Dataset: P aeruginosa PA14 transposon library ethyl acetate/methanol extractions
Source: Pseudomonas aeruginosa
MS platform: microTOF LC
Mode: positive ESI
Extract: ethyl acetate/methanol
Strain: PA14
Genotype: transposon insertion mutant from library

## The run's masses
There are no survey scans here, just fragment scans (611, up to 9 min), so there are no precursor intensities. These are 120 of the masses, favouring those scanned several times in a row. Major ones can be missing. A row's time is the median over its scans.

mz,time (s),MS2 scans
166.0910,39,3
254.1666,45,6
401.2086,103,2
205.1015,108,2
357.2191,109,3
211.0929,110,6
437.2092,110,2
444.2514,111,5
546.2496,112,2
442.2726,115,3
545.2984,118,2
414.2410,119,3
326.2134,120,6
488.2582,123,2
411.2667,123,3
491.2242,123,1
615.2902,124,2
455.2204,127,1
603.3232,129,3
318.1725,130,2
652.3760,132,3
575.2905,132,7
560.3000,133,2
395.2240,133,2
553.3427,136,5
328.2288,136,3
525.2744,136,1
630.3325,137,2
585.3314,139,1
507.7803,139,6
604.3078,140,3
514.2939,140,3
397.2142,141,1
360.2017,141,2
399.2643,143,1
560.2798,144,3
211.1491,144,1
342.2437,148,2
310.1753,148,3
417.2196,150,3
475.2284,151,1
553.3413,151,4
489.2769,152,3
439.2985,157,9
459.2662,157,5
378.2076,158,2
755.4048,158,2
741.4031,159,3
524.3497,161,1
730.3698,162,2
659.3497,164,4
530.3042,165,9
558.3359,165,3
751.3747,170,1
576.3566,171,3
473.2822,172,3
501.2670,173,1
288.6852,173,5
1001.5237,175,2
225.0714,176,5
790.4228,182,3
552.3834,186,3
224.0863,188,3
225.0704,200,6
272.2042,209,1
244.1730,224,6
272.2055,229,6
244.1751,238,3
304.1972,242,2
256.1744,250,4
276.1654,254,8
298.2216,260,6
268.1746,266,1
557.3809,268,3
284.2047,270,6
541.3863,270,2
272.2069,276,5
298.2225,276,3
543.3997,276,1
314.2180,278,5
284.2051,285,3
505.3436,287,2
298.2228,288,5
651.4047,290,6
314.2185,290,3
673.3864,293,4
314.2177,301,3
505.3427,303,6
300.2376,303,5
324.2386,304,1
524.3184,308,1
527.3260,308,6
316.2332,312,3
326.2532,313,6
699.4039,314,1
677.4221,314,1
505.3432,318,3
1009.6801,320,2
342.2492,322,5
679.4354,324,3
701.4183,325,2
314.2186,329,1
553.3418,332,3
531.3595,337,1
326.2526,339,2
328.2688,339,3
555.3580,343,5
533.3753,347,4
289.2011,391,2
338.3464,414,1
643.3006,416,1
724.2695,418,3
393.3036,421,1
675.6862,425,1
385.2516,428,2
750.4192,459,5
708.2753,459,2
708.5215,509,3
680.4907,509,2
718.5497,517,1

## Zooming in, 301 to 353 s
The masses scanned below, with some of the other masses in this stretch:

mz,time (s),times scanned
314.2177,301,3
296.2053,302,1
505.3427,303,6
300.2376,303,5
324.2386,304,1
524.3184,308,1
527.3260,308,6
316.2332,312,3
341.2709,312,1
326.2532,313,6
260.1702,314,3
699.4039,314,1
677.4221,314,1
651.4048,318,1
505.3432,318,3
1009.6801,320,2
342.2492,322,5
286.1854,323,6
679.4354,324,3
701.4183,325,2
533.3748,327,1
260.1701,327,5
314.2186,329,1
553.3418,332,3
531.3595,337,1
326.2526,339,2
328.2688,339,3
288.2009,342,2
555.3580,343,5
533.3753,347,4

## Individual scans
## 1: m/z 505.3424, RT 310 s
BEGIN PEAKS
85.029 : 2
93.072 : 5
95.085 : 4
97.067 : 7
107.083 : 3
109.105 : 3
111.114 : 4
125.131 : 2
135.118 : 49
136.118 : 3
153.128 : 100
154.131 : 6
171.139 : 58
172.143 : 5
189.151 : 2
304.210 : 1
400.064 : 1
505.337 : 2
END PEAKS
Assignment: [M+H]+ of C26H48O9; probably Rha-C10-C10, CCCCCCCC(CC(=O)O)OC(=O)CC(CCCCCCC)OC1OC(C)C(O)C(O)C1O or a near isomer.
Fragment ions:
505.337 C26H49O9+ precursor
171.139 C10H19O2+
153.128 C10H17O+
135.118 C10H15+
97.067 C6H9O+
95.085 C7H11+

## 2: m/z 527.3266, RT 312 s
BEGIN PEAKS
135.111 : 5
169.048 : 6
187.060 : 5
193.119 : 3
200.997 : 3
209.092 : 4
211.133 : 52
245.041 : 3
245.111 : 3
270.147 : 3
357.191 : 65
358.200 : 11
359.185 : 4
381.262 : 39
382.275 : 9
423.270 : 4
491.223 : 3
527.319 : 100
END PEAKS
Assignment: [M+Na]+ of C26H48O9; a weak lead is Rha-C10-C10, CCCCCCCC(CC(=O)O)OC(=O)CC(CCCCCCC)OC1OC(C)C(O)C(O)C1O or something close to it. A better scan would help confirm this.
Chance of each structure for C26H48O9 [M+Na]+:
Rha-C10-C10, CCCCCCCC(CC(=O)O)OC(=O)CC(CCCCCCC)OC1OC(C)C(O)C(O)C1O 40%
not listed 60%
Fragment ions:
527.319 C26H48NaO9+ precursor
381.262 C20H38NaO5+
193.119 C10H18NaO2+

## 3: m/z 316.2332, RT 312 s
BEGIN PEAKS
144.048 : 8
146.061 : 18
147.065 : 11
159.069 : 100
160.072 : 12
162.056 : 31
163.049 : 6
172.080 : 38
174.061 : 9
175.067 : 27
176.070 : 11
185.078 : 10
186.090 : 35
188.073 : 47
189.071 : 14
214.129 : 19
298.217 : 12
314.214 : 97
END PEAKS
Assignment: Probably not a sample metabolite as such: magnesium adduct ion, MgC16H33N2ONa+.

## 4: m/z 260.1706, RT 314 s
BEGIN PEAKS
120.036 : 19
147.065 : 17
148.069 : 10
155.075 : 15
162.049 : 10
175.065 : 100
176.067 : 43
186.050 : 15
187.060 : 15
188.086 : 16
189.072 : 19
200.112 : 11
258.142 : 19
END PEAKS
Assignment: Probably not a sample metabolite as such: calcium adduct ion, CaC15H26N+. A better scan would help confirm this.

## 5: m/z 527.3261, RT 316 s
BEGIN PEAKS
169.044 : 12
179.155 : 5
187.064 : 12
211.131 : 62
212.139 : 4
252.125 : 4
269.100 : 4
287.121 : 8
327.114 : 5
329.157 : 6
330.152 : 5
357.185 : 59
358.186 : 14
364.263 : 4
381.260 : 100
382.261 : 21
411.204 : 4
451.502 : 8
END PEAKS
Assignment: [M+Na]+ of C26H48O9; probably Rha-C10-C10, CCCCCCCC(CC(=O)O)OC(=O)CC(CCCCCCC)OC1OC(C)C(O)C(O)C1O or a near isomer.
Fragment ions:
381.260 C20H38NaO5+
357.185 C16H30NaO7+

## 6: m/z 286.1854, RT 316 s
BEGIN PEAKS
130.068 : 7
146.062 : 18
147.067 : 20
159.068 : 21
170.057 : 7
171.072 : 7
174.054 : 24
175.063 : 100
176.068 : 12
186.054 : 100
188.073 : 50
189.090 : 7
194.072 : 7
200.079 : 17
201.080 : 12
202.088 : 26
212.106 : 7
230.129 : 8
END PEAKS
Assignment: Ion C18H24NO2+, likely [M+H]+ of C18H23NO2; structure open.
Chance of each structure for C18H23NO2 [M+H]+:
1-hydroxy-2-(non-1-en-1-yl)quinolin-4-one, CCCCCCCC=Cc1cc(=O)c2ccccc2n1O 18%
not listed 82%
Fragment ions:
212.106 C14H14NO+ loss of C4H10O
202.088 C12H12NO2+ loss of C6H12
189.090 C12H13O2+ loss of C6H11N
186.054 C11H8NO2+
174.054 C10H8NO2+

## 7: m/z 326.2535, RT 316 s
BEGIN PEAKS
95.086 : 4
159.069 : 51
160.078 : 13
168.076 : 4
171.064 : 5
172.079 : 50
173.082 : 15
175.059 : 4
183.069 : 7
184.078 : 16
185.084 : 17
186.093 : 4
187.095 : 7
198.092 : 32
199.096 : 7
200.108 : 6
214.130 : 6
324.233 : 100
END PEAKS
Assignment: Ion C22H32NO+, likely [M+H]+ of C22H31NO; structure open.

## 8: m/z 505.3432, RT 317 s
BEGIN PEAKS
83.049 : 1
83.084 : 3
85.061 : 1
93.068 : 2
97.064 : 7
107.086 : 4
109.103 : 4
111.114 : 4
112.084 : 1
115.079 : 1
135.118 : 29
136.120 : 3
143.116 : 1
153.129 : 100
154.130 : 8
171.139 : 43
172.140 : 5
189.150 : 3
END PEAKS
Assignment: [M+H]+ of C26H48O9; probably Rha-C10-C10, CCCCCCCC(CC(=O)O)OC(=O)CC(CCCCCCC)OC1OC(C)C(O)C(O)C1O or a near isomer.
Fragment ions:
171.139 C10H19O2+
153.129 C10H17O+
135.118 C10H15+
107.086 C8H11+
97.064 C6H9O+

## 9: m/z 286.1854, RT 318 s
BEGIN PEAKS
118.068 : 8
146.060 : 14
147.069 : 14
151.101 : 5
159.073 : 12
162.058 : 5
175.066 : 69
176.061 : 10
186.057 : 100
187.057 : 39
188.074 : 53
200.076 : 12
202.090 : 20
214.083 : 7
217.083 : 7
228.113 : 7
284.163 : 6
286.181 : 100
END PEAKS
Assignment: Probably not a sample metabolite as such: calcium adduct ion, CaC17H28N+.

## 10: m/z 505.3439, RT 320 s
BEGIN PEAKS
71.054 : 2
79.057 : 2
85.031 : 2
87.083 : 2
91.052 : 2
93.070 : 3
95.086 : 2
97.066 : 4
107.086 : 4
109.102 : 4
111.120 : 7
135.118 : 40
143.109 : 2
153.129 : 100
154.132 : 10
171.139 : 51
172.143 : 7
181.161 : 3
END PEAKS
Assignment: [M+H]+ of C26H48O9; probably Rha-C10-C10, CCCCCCCC(CC(=O)O)OC(=O)CC(CCCCCCC)OC1OC(C)C(O)C(O)C1O or a near isomer.
Fragment ions:
171.139 C10H19O2+
153.129 C10H17O+
135.118 C10H15+
97.066 C6H9O+

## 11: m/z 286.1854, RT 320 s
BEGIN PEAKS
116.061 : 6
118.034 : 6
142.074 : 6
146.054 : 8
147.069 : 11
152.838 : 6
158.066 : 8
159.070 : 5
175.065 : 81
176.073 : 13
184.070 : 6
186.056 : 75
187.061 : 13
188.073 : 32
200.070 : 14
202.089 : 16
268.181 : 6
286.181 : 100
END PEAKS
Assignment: Probably not a sample metabolite as such: calcium adduct ion, CaC15H29NNa+.

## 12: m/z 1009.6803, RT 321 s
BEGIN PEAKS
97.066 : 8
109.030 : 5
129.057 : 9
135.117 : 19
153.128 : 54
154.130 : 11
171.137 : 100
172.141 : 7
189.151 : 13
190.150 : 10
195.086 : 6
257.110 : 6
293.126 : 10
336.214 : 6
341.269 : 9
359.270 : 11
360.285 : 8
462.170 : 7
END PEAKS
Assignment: Elutes with scan 8, and together they fit one molecule, C26H48O9, as [M+H]+ there and [2M+H]+ here. [2M+H]+ of C26H48O9; a weak lead is Rha-C10-C10, CCCCCCCC(CC(=O)O)OC(=O)CC(CCCCCCC)OC1OC(C)C(O)C(O)C1O or something close to it. Class: Fatty Acyls. Another ion of the same compound would help confirm this.
Fragment ions:
359.270 C27H35+
341.269 C20H37O4+
293.126 C12H21O8+
195.086 C7H15O6+
171.137 C10H19O2+
153.128 C10H17O+
135.117 C10H15+
97.066 C6H9O+

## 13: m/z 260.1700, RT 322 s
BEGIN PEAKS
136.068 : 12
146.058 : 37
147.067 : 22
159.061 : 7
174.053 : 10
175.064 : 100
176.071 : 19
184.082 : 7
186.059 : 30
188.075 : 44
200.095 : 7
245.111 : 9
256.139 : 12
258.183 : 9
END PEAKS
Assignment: Probably not a sample metabolite as such: calcium adduct ion, CaC15H26N+. A better scan would help confirm this.

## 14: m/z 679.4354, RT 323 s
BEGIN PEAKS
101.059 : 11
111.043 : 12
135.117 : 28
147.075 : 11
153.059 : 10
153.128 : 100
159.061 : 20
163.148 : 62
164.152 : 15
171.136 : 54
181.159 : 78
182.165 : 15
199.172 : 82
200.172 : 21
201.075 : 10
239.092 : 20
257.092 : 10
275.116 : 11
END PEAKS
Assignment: [M+H]+ of C34H62O13; a weak lead is CCCCCCCCCC(CC(=O)O)OC(=O)CC(CCCCCCC)OC1OC(C)C(O)C(O)C1OC1OC(C)C(O)C(O)C1O or something close to it.
Chance of each structure for C34H62O13 [M+H]+:
CCCCCCCCCC(CC(=O)O)OC(=O)CC(CCCCCCC)OC1OC(C)C(O)C(O)C1OC1OC(C)C(O)C(O)C1O 16%
CCCCCCCCCC(CC(=O)OC(CCCCCCC)CC(=O)O)OC1OC(C)C(O)C(O)C1OC1OC(C)C(O)C(O)C1O 14%
CCCCCCCCCC(CC(=O)O)OC(=O)CC(CCCCCCC)OC1OC(C)C(O)C(OC2OC(C)C(O)C(O)C2O)C1O 4%
not listed 66%
Fragment ions:
239.092 C12H15O5+
201.075 C9H13O5+
181.159 C12H21O+
171.136 C10H19O2+
163.148 C12H19+
153.128 C10H17O+
135.117 C10H15+
111.043 C6H7O2+
101.059 C5H9O2+

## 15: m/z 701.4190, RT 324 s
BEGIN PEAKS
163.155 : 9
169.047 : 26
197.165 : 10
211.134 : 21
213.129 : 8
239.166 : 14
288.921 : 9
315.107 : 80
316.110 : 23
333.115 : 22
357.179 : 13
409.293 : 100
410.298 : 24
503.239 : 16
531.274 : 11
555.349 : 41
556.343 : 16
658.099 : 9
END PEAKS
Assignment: Comes out with scan 14, and together they fit one molecule, C34H62O13, as [M+H]+ there and [M+Na]+ here. That would make the ion C34H62NaO13+.
Fragment ions:
555.349 C28H52NaO9+
239.166 C14H23O3+
213.129 C15H17O+
211.134 C12H19O3+
169.047 C6H10NaO4+

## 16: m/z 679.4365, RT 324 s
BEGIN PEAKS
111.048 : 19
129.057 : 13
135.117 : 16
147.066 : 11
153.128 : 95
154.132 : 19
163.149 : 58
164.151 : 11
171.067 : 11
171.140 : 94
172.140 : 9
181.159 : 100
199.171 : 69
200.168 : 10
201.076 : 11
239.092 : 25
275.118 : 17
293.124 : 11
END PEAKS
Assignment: [M+H]+ of C34H62O13; a weak lead is CCCCCCCCCC(CC(=O)O)OC(=O)CC(CCCCCCC)OC1OC(C)C(O)C(O)C1OC1OC(C)C(O)C(O)C1O or something close to it. Class: Fatty Acyls.
Chance of each structure for C34H62O13 [M+H]+:
CCCCCCCCCC(CC(=O)O)OC(=O)CC(CCCCCCC)OC1OC(C)C(O)C(O)C1OC1OC(C)C(O)C(O)C1O 16%
CCCCCCCCCC(CC(=O)OC(CCCCCCC)CC(=O)O)OC1OC(C)C(O)C(O)C1OC1OC(C)C(O)C(O)C1O 14%
CCCCCCCCCC(CC(=O)O)OC(=O)CC(CCCCCCC)OC1OC(C)C(O)C(OC2OC(C)C(O)C(O)C2O)C1O 4%
not listed 66%
Fragment ions:
293.124 C12H21O8+
239.092 C12H15O5+
201.076 C9H13O5+
199.171 C12H23O2+
181.159 C12H21O+
171.140 C10H19O2+
171.067 C8H11O4+
163.149 C12H19+
153.128 C10H17O+
147.066 C6H11O4+
135.117 C10H15+

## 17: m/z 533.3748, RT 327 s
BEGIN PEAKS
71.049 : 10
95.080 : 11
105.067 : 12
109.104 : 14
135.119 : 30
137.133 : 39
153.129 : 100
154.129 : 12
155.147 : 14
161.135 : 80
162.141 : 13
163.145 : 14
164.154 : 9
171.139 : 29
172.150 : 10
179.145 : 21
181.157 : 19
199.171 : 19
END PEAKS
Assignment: Tentative composition C28H53O9+.
Chance of each structure for C28H52O9 [M+H]+:
CCCCCCCCCC(CC(=O)OC(CCCCCCC)CC(=O)O)OC1OC(C)C(O)C(O)C1O 22%
CCCCCCCCCC(CC(=O)O)OC(=O)CC(CCCCCCC)OC1OC(C)C(O)C(O)C1O 21%
not listed 57%
Fragment ions:
199.171 C12H23O2+
181.157 C12H21O+
179.145 C12H19O+
171.139 C10H19O2+
153.129 C10H17O+
137.133 C10H17+
135.119 C10H15+
71.049 C4H7O+

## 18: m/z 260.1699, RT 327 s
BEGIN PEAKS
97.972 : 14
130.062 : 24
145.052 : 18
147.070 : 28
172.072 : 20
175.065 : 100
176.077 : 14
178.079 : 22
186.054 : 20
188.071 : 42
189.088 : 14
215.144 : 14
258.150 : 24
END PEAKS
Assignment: Probably not a sample metabolite as such: calcium adduct ion, CaC15H26N+. A better scan would help confirm this.

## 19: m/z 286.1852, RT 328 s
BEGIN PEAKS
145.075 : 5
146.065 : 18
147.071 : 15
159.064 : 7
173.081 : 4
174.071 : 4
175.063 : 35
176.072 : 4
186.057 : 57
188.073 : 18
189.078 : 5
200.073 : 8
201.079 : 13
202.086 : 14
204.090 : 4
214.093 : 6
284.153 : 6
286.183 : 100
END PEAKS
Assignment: Probably not a sample metabolite as such: calcium adduct ion, CaC17H28N+.

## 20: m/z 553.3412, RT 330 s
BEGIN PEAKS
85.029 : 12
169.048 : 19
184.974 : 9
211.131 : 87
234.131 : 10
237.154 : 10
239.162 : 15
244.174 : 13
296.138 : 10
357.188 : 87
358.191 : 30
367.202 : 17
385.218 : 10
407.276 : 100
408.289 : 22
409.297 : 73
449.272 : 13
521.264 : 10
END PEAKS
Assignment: Ion C28H50NaO9+, likely [M+Na]+ of C28H50O9; structure open. A better scan would help confirm this.
Chance of each structure for C28H50O9 [M+Na]+:
CCCCCCC=CCC(CC(=O)OC(CCCCCCC)CC(=O)O)OC1OC(C)C(O)C(O)C1O 15%
CCCCCCCC=CC(CC(=O)O)OC(=O)CC(CCCCCCC)OC1OC(C)C(O)C(O)C1O (in silico) 5%
not listed 80%
Fragment ions:
407.276 C22H40NaO5+
85.029 C4H5O2+

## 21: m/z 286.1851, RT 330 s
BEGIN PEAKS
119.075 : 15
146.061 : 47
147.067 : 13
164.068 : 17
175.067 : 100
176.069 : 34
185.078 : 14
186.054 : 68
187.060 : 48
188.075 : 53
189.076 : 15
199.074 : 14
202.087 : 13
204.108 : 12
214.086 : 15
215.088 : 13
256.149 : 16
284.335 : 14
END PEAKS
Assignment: Probably not a sample metabolite as such: calcium adduct ion, CaC15H29NNa+.

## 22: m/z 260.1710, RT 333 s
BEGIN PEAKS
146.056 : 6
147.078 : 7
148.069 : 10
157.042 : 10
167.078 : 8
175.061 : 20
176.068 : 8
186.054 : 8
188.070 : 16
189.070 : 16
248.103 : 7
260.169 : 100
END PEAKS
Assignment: Probably not a sample metabolite as such: calcium adduct ion, CaC15H26N+. A better scan would help confirm this.

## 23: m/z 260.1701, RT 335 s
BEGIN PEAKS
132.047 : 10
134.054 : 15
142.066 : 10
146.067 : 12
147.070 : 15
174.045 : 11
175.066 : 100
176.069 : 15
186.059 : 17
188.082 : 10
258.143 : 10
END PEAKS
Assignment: Probably not a sample metabolite as such: calcium adduct ion, CaC15H26N+. A better scan would help confirm this.

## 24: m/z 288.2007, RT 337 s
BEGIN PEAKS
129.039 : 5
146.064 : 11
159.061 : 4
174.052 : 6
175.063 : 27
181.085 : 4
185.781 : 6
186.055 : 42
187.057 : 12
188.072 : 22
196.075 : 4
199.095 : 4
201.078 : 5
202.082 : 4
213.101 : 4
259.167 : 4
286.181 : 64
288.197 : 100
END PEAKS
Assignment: Probably not a sample metabolite as such: calcium adduct ion, CaC17H30N+.

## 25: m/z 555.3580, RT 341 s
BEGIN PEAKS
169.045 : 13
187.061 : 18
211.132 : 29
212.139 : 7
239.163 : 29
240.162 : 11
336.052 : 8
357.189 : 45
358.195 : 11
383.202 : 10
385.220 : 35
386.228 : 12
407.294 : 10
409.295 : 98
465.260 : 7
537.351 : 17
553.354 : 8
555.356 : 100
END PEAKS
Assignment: [M+Na]+ of C28H52O9; a weak lead is CCCCCCCCCC(CC(=O)O)OC(=O)CC(CCCCCCC)OC1OC(C)C(O)C(O)C1O or something close to it.
Chance of each structure for C28H52O9 [M+Na]+:
CCCCCCCCCC(CC(=O)O)OC(=O)CC(CCCCCCC)OC1OC(C)C(O)C(O)C1O 41%
CCCCCCCCCC(CC(=O)OC(CCCCCCC)CC(=O)O)OC1OC(C)C(O)C(O)C1O 14%
not listed 45%
Fragment ions:
383.202 C18H32NaO7+
187.061 C8H11O5+

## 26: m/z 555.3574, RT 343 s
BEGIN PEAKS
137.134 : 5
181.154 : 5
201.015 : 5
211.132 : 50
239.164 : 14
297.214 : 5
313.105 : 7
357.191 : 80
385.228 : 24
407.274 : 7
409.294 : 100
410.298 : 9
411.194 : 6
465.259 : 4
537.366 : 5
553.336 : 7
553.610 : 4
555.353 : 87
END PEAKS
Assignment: [M+Na]+ of C28H52O9; a weak lead is CCCCCCCCCC(CC(=O)O)OC(=O)CC(CCCCCCC)OC1OC(C)C(O)C(O)C1O or something close to it. A better scan would help confirm this.
Chance of each structure for C28H52O9 [M+Na]+:
CCCCCCCCCC(CC(=O)O)OC(=O)CC(CCCCCCC)OC1OC(C)C(O)C(O)C1O 34%
CCCCCCCCCC(CC(=O)OC(CCCCCCC)CC(=O)O)OC1OC(C)C(O)C(O)C1O 11%
not listed 55%
Fragment ions:
555.353 C28H52NaO9+ precursor
407.274 C22H40NaO5+
137.134 C10H17+

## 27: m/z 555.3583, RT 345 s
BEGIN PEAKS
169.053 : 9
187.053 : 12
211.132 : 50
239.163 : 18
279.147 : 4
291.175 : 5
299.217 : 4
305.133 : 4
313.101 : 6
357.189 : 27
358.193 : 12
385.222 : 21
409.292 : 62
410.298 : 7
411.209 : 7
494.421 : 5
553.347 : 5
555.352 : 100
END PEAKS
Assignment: [M+Na]+ of C28H52O9; a weak lead is CCCCCCCCCC(CC(=O)O)OC(=O)CC(CCCCCCC)OC1OC(C)C(O)C(O)C1O or something close to it. Class: Fatty Acyls.
Chance of each structure for C28H52O9 [M+Na]+:
CCCCCCCCCC(CC(=O)O)OC(=O)CC(CCCCCCC)OC1OC(C)C(O)C(O)C1O 41%
CCCCCCCCCC(CC(=O)OC(CCCCCCC)CC(=O)O)OC1OC(C)C(O)C(O)C1O 14%
not listed 45%
Fragment ions:
409.292 C22H42NaO5+
299.217 C15H32NaO4+
291.175 C21H23O+
279.147 C12H23O7+

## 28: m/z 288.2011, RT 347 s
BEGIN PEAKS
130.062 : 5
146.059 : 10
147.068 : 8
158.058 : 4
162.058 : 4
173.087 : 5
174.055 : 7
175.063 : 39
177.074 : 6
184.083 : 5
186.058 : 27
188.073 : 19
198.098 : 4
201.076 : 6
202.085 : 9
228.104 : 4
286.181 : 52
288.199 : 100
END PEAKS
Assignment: Probably not a sample metabolite as such: calcium adduct ion, CaC17H30N+.

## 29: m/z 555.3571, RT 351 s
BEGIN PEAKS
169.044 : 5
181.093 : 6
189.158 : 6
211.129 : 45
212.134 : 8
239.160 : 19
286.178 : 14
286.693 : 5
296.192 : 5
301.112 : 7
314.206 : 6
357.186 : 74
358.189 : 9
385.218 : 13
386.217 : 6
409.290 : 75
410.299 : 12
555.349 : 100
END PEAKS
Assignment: [M+Na]+ of C28H52O9; a weak lead is CCCCCCCCCC(CC(=O)O)OC(=O)CC(CCCCCCC)OC1OC(C)C(O)C(O)C1O or something close to it.
Chance of each structure for C28H52O9 [M+Na]+:
CCCCCCCCCC(CC(=O)O)OC(=O)CC(CCCCCCC)OC1OC(C)C(O)C(O)C1O 40%
CCCCCCCCCC(CC(=O)OC(CCCCCCC)CC(=O)O)OC1OC(C)C(O)C(O)C1O 15%
not listed 45%
Fragment ions:
555.349 C28H52NaO9+ precursor
409.290 C22H42NaO5+
357.186 C16H30NaO7+
239.160 C12H24NaO3+
211.129 C10H20NaO3+

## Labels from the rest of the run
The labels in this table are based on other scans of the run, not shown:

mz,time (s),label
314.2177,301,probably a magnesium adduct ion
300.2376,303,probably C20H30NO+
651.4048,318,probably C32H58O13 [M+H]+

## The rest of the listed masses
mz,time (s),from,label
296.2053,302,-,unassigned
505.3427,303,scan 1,"likely Rha-C10-C10 or an isomer, C26H48O9 [M+H]+"
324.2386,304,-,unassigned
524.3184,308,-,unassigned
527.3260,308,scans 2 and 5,"likely Rha-C10-C10 or an isomer, C26H48O9 [M+Na]+"
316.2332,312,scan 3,probably a magnesium adduct ion
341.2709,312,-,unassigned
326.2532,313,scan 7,probably C22H31NO [M+H]+
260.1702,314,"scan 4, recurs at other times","probably a calcium adduct ion (perhaps background, or a peak's tail)"
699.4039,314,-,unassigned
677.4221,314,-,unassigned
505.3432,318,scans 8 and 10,"likely Rha-C10-C10 or an isomer, C26H48O9 [M+H]+"
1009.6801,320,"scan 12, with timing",probably [2M+H]+ of the molecule that gives 505.3432 (likely Rha-C10-C10 or an isomer)
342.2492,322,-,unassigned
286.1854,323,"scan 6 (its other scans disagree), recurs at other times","probably C18H23NO2 [M+H]+ (perhaps background, or a peak's tail)"
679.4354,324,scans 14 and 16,"tentatively CCCCCCCCCC(CC(=O)O)OC(=O)CC(CCCCCCC)OC1OC(C)C(O)C(O)C1OC1OC(C)C(O)C(O)C1O or an isomer, C34H62O13 [M+H]+"
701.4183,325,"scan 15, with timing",probably [M+Na]+ of the molecule that gives 679.4354 (C34H62O13)
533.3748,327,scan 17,tentatively C28H53O9+
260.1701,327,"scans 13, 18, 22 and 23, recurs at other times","probably a calcium adduct ion (perhaps background, or a peak's tail)"
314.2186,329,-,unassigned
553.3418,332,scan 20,probably C28H50O9 [M+Na]+
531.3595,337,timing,probably [M+H]+ of the molecule that gives 553.3418 (C28H50O9)
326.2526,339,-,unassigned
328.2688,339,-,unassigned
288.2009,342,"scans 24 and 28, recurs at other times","probably a calcium adduct ion (perhaps background, or a peak's tail)"
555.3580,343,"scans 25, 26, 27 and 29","tentatively CCCCCCCCCC(CC(=O)O)OC(=O)CC(CCCCCCC)OC1OC(C)C(O)C(O)C1O or an isomer, C28H52O9 [M+Na]+"
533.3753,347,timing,probably [M+H]+ of the molecule that gives 555.3580 (C28H52O9)

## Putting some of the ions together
- At 318 s, 2 masses probably come from one molecule, likely Rha-C10-C10 or an isomer (C26H48O9): 505.3432 [M+H]+ and 1009.6801 [2M+H]+.
- At 324 s, 2 masses probably come from one molecule, tentatively CCCCCCCCCC(CC(=O)O)OC(=O)CC(CCCCCCC)OC1OC(C)C(O)C(O)C1OC1OC(C)C(O)C(O)C1O or an isomer (C34H62O13): 679.4354 [M+H]+ and 701.4183 [M+Na]+.
- At 332 s, 2 masses probably come from one molecule, C28H50O9: 553.3418 [M+Na]+ and 531.3595 [M+H]+.
- At 343 s, 2 masses probably come from one molecule, tentatively CCCCCCCCCC(CC(=O)O)OC(=O)CC(CCCCCCC)OC1OC(C)C(O)C(O)C1O or an isomer (C28H52O9): 555.3580 [M+Na]+ and 533.3753 [M+H]+.